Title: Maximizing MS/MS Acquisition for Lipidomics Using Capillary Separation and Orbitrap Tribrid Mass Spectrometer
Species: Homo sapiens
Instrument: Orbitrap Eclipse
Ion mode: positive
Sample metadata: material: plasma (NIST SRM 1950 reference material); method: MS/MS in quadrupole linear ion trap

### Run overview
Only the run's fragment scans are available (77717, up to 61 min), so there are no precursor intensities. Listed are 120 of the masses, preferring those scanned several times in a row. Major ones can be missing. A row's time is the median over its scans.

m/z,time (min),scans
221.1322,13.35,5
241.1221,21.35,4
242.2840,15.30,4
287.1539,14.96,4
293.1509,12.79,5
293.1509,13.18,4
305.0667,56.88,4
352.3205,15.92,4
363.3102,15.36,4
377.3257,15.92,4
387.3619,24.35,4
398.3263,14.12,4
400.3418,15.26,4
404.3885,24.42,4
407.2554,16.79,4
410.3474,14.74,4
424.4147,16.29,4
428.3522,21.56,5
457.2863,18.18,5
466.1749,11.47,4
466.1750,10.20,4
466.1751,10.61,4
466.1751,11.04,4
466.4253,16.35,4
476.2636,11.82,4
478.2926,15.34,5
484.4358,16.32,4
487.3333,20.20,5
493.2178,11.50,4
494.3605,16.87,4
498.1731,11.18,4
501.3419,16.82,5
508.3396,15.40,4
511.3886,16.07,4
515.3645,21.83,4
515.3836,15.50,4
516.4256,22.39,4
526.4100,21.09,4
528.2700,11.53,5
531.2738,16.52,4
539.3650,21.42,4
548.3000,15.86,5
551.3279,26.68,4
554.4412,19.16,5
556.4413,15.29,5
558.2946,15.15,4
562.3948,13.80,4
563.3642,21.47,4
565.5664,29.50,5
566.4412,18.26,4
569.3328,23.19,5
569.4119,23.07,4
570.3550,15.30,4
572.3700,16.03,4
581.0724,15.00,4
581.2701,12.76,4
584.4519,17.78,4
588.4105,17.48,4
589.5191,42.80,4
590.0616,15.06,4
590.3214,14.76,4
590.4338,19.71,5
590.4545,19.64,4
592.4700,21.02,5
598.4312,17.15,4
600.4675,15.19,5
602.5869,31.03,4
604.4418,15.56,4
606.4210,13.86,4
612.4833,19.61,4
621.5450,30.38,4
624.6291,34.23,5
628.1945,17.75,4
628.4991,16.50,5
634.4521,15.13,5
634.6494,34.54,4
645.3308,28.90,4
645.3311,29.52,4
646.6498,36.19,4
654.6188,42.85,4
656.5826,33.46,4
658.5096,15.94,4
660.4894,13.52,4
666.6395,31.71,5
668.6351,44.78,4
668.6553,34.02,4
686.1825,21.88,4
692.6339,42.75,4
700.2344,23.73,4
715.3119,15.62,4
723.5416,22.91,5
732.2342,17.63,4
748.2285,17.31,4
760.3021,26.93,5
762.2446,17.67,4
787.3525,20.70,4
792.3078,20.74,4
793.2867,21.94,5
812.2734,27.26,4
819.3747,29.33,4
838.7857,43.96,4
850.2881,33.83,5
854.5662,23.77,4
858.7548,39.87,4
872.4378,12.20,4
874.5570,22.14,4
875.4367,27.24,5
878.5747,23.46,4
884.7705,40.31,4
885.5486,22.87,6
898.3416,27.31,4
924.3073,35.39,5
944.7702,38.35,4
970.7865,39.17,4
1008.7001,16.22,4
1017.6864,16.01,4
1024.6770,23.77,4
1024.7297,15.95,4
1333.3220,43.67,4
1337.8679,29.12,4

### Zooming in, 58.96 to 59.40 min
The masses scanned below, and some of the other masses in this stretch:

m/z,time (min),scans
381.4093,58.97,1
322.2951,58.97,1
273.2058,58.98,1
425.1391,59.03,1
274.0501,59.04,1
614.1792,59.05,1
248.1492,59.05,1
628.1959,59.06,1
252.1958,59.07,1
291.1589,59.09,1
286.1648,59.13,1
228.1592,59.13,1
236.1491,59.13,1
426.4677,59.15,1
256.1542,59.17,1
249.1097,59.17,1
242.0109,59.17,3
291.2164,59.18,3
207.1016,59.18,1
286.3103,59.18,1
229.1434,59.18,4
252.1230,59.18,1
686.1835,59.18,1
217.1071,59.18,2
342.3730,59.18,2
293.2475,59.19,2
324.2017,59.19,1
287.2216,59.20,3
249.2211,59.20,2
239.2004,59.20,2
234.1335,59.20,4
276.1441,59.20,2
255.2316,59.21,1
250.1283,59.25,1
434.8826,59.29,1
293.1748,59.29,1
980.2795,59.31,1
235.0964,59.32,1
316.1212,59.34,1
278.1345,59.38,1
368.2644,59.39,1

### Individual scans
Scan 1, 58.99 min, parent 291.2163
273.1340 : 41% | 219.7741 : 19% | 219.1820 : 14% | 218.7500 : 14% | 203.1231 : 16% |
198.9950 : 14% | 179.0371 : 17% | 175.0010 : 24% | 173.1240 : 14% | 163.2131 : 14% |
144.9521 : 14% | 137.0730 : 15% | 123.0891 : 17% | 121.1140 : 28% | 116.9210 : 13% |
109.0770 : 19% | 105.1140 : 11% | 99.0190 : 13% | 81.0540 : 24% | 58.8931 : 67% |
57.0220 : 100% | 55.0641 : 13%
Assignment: Formula: undetermined. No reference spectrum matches.

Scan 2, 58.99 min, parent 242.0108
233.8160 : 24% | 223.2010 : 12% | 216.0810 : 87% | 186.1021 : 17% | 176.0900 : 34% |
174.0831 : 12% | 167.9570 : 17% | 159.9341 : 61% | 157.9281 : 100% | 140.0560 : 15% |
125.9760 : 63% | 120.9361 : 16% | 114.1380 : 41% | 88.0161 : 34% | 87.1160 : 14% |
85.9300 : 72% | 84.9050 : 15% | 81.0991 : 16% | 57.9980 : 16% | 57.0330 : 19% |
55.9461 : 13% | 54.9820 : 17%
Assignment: Formula: undetermined. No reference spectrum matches.

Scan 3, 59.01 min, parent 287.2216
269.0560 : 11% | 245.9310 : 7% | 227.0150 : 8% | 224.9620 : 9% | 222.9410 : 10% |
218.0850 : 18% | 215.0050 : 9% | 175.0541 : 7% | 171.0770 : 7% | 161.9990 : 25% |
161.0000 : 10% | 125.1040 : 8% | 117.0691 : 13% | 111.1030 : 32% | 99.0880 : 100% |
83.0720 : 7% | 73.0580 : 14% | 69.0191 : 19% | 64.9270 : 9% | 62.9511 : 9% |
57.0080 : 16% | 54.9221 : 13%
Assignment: Best ion formula, uncertain: C16H31O4+. This scan alone may not settle the call. Some main peaks are unassigned, so the spectrum may be mixed.

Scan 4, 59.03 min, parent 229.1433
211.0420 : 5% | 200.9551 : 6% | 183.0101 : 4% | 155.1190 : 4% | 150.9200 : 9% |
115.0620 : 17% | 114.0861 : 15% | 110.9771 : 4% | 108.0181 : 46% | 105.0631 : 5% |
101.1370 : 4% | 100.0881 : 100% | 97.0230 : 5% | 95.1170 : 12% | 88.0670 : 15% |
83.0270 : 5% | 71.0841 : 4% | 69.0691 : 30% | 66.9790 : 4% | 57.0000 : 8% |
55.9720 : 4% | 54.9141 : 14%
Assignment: Best ion formula, uncertain: C12H21O4+.
Assigned peaks: m/z 69.0691 C5H9+

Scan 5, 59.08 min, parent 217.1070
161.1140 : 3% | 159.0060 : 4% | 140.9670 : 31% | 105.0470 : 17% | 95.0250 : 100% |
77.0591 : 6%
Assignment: Best ion formula, uncertain: C10H17O5+. This ion alone may not settle the call. Some main peaks are unassigned, so the spectrum may be mixed.

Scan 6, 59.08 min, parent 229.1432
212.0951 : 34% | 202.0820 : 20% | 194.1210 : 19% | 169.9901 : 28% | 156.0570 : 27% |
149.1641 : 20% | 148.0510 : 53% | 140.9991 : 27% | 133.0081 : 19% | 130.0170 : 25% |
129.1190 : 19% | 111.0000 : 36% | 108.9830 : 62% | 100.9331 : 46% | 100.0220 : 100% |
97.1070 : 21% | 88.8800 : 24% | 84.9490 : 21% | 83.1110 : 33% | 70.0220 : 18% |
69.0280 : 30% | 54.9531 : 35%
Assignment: Best ion formula, uncertain: C12H21O4+. This scan alone may not settle the call. Some main peaks are unassigned, so the spectrum may be mixed.

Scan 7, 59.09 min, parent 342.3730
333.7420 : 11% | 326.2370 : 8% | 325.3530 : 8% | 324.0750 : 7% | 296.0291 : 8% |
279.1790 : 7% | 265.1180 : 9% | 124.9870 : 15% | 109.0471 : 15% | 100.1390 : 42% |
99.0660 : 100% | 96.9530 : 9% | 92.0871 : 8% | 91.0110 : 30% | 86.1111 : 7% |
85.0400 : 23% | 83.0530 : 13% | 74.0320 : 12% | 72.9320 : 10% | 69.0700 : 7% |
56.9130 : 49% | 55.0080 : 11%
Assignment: Formula: undetermined. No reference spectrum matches.

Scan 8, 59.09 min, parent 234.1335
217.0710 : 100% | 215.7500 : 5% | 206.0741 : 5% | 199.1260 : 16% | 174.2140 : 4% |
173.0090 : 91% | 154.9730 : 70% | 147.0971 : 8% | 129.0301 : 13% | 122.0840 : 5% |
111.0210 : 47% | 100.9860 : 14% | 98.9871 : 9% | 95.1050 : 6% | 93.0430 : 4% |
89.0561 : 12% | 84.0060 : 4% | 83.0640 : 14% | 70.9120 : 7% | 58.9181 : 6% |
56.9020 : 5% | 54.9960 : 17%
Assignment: Best ion formula, uncertain: C10H20NO5+. This scan alone may not settle the call. Some main peaks are unassigned, so the spectrum may be mixed.

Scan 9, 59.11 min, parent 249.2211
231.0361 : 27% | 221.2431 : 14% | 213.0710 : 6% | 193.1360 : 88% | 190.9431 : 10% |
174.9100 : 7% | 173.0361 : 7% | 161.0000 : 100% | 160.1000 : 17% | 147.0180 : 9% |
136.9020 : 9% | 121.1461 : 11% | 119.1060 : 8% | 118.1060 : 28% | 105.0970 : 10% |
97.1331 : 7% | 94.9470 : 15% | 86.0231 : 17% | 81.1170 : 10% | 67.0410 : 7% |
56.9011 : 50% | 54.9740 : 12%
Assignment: Formula: undetermined. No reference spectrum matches.

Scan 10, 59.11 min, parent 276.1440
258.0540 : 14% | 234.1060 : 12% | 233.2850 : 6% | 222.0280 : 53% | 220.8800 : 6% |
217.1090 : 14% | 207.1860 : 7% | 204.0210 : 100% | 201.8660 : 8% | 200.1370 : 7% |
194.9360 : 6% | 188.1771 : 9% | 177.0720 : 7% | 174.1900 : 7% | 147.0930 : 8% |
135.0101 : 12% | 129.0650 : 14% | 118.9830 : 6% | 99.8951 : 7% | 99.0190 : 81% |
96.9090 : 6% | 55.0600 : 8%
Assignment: Formula: undetermined. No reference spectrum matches.

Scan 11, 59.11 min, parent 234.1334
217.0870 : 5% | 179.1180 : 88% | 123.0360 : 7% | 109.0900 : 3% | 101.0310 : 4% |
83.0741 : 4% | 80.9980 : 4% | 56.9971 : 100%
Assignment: Best ion formula, uncertain: C10H20NO5+.
Assigned peaks: m/z 56.9971 C2HO2+

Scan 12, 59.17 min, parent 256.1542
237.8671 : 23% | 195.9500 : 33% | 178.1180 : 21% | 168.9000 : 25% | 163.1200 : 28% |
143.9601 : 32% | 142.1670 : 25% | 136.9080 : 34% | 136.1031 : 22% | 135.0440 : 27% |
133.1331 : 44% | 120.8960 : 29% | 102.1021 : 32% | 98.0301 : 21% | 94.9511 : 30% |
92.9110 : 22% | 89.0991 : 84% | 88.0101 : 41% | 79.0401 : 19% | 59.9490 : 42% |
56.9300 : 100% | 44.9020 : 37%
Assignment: Formula: undetermined. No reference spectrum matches.

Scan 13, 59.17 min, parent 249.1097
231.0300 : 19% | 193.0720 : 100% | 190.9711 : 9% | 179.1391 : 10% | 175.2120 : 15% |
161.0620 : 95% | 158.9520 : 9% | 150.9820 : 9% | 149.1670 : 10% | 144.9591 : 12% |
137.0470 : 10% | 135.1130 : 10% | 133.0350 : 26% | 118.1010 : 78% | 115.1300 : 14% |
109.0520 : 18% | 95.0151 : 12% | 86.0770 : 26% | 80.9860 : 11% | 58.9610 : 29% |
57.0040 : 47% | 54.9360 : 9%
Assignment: The ion is C12H18NaO4+. This ion alone may not settle the call. Some main peaks are unassigned, so the spectrum may be mixed.

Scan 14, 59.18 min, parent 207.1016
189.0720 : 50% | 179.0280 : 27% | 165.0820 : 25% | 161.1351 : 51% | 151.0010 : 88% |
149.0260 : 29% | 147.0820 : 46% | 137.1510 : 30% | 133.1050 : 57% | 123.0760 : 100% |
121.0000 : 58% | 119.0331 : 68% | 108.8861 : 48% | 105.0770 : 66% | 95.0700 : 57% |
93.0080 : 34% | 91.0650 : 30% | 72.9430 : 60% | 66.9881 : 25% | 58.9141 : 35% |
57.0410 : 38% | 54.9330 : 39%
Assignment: Best ion formula, uncertain: C12H15O3+. Some main peaks are unassigned, so the spectrum may be mixed.

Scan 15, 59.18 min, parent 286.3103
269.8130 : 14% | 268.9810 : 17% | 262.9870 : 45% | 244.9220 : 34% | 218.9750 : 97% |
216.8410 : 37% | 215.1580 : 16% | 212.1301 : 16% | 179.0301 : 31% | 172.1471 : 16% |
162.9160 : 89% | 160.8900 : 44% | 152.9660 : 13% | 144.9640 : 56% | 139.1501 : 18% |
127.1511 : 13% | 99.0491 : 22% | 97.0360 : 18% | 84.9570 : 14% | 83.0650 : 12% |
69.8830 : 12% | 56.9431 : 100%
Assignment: Best ion formula, uncertain: C18H40NO+. Some main peaks are unassigned, so the spectrum may be mixed.

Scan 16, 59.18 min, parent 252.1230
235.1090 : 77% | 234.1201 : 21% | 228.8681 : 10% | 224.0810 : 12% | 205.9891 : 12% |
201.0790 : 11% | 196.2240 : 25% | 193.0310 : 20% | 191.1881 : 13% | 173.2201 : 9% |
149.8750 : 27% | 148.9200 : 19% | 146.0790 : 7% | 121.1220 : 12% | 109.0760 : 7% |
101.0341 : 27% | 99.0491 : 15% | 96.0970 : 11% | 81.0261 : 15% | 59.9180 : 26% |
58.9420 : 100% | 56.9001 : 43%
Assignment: Best ion formula, uncertain: C13H18NO4+. Some main peaks are unassigned, so the spectrum may be mixed.

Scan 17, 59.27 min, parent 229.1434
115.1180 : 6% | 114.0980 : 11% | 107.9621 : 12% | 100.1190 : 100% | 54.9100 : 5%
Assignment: Best ion formula, uncertain: C12H21O4+. This ion alone may not settle the call. Some main peaks are unassigned, so the spectrum may be mixed.

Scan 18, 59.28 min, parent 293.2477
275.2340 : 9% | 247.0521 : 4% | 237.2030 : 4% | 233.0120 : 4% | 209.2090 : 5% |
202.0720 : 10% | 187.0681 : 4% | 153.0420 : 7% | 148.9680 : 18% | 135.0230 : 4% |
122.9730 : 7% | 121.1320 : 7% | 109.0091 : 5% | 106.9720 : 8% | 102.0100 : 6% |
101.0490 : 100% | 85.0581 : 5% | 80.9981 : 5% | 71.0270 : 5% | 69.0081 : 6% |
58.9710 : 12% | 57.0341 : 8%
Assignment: Best ion formula, uncertain: C19H33O2+. Some main peaks are unassigned, so the spectrum may be mixed.

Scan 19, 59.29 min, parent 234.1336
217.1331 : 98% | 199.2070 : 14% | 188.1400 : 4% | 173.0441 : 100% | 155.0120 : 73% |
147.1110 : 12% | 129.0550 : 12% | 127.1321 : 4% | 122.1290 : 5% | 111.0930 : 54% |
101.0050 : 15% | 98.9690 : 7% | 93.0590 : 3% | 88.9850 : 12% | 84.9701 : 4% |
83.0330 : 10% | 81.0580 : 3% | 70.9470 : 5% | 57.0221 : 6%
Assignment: Best ion formula, uncertain: C10H20NO5+. Some main peaks are unassigned, so the spectrum may be mixed.

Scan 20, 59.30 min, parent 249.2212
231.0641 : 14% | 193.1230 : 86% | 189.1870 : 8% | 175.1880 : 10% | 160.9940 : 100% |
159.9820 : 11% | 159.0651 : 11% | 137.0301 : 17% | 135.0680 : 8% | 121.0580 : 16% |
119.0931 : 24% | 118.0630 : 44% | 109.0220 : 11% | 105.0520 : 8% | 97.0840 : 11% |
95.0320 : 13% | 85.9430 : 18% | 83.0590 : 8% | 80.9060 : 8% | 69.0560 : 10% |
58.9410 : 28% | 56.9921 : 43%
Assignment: Best ion formula, uncertain: C17H29O+. This ion alone may not settle the call. Some main peaks are unassigned, so the spectrum may be mixed.

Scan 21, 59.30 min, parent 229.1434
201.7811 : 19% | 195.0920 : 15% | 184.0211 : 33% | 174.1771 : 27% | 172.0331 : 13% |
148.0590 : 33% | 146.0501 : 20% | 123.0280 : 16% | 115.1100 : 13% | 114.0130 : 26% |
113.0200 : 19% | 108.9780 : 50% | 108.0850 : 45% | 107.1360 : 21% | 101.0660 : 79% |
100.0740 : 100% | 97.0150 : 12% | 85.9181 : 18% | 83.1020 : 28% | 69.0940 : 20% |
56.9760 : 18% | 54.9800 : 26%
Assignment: Best ion formula, uncertain: C12H21O4+. This ion alone may not settle the call. Some main peaks are unassigned, so the spectrum may be mixed.

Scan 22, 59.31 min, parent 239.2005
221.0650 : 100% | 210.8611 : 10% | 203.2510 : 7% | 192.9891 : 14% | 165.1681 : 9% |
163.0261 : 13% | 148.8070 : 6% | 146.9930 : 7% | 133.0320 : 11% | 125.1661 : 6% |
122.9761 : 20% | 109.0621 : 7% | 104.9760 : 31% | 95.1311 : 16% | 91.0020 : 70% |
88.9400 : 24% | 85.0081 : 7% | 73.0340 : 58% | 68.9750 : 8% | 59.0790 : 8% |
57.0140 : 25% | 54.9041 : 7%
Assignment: Best ion formula, uncertain: C15H27O2+. Some main peaks are unassigned, so the spectrum may be mixed.

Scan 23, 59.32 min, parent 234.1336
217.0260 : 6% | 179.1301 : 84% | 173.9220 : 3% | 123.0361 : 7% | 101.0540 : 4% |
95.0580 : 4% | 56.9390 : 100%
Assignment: Best ion formula, uncertain: C10H20NO5+. Some main peaks are unassigned, so the spectrum may be mixed.

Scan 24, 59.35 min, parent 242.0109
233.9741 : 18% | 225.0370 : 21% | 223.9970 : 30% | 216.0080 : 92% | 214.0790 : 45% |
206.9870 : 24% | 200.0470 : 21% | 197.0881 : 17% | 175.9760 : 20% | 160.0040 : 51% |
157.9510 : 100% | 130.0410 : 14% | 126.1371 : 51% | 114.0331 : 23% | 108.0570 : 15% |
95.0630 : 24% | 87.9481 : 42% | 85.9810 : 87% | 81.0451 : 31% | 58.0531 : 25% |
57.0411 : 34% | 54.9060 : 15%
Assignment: Formula: undetermined. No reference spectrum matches.

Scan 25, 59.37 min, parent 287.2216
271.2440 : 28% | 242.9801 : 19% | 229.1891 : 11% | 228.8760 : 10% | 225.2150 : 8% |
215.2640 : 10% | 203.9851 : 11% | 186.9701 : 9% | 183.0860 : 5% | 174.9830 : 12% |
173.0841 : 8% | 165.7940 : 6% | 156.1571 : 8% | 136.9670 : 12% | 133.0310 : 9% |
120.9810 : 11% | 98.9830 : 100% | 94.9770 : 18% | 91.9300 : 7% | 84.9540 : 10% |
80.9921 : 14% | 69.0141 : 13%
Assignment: Best ion formula, uncertain: C16H31O4+. Some main peaks are unassigned, so the spectrum may be mixed.

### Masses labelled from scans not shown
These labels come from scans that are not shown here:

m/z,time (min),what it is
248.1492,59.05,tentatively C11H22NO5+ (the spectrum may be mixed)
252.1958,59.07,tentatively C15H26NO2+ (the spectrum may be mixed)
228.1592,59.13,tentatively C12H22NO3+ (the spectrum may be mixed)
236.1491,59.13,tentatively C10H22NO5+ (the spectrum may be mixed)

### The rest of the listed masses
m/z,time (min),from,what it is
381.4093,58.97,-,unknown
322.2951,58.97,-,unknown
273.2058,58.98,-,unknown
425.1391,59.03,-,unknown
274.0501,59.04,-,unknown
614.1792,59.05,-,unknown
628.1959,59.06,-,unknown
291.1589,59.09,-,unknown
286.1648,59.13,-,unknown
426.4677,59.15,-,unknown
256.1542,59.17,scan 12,unknown
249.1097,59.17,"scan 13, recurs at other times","probably C12H18NaO4+ (the spectrum may be mixed) (perhaps background, or a peak's tail)"
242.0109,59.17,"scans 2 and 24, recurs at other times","unknown (perhaps background, or a peak's tail)"
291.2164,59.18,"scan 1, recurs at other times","unknown (perhaps background, or a peak's tail)"
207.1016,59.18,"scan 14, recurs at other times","tentatively C12H15O3+ (the spectrum may be mixed) (perhaps background, or a peak's tail)"
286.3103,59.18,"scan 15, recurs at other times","tentatively C18H40NO+ (the spectrum may be mixed) (perhaps background, or a peak's tail)"
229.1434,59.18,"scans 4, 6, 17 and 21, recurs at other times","tentatively C12H21O4+ (perhaps background, or a peak's tail)"
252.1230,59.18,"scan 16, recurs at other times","tentatively C13H18NO4+ (the spectrum may be mixed) (perhaps background, or a peak's tail)"
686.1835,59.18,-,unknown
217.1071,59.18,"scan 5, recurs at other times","tentatively C10H17O5+ (the spectrum may be mixed) (perhaps background, or a peak's tail)"
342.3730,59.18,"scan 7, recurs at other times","unknown (perhaps background, or a peak's tail)"
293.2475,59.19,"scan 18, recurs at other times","tentatively C19H33O2+ (the spectrum may be mixed) (perhaps background, or a peak's tail)"
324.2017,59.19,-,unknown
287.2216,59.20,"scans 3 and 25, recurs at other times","tentatively C16H31O4+ (the spectrum may be mixed) (perhaps background, or a peak's tail)"
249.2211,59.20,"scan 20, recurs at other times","tentatively C17H29O+ (the spectrum may be mixed) (perhaps background, or a peak's tail)"
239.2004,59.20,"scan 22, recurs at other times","tentatively C15H27O2+ (the spectrum may be mixed) (perhaps background, or a peak's tail)"
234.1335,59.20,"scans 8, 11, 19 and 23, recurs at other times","tentatively C10H20NO5+ (the spectrum may be mixed) (perhaps background, or a peak's tail)"
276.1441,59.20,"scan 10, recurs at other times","unknown (perhaps background, or a peak's tail)"
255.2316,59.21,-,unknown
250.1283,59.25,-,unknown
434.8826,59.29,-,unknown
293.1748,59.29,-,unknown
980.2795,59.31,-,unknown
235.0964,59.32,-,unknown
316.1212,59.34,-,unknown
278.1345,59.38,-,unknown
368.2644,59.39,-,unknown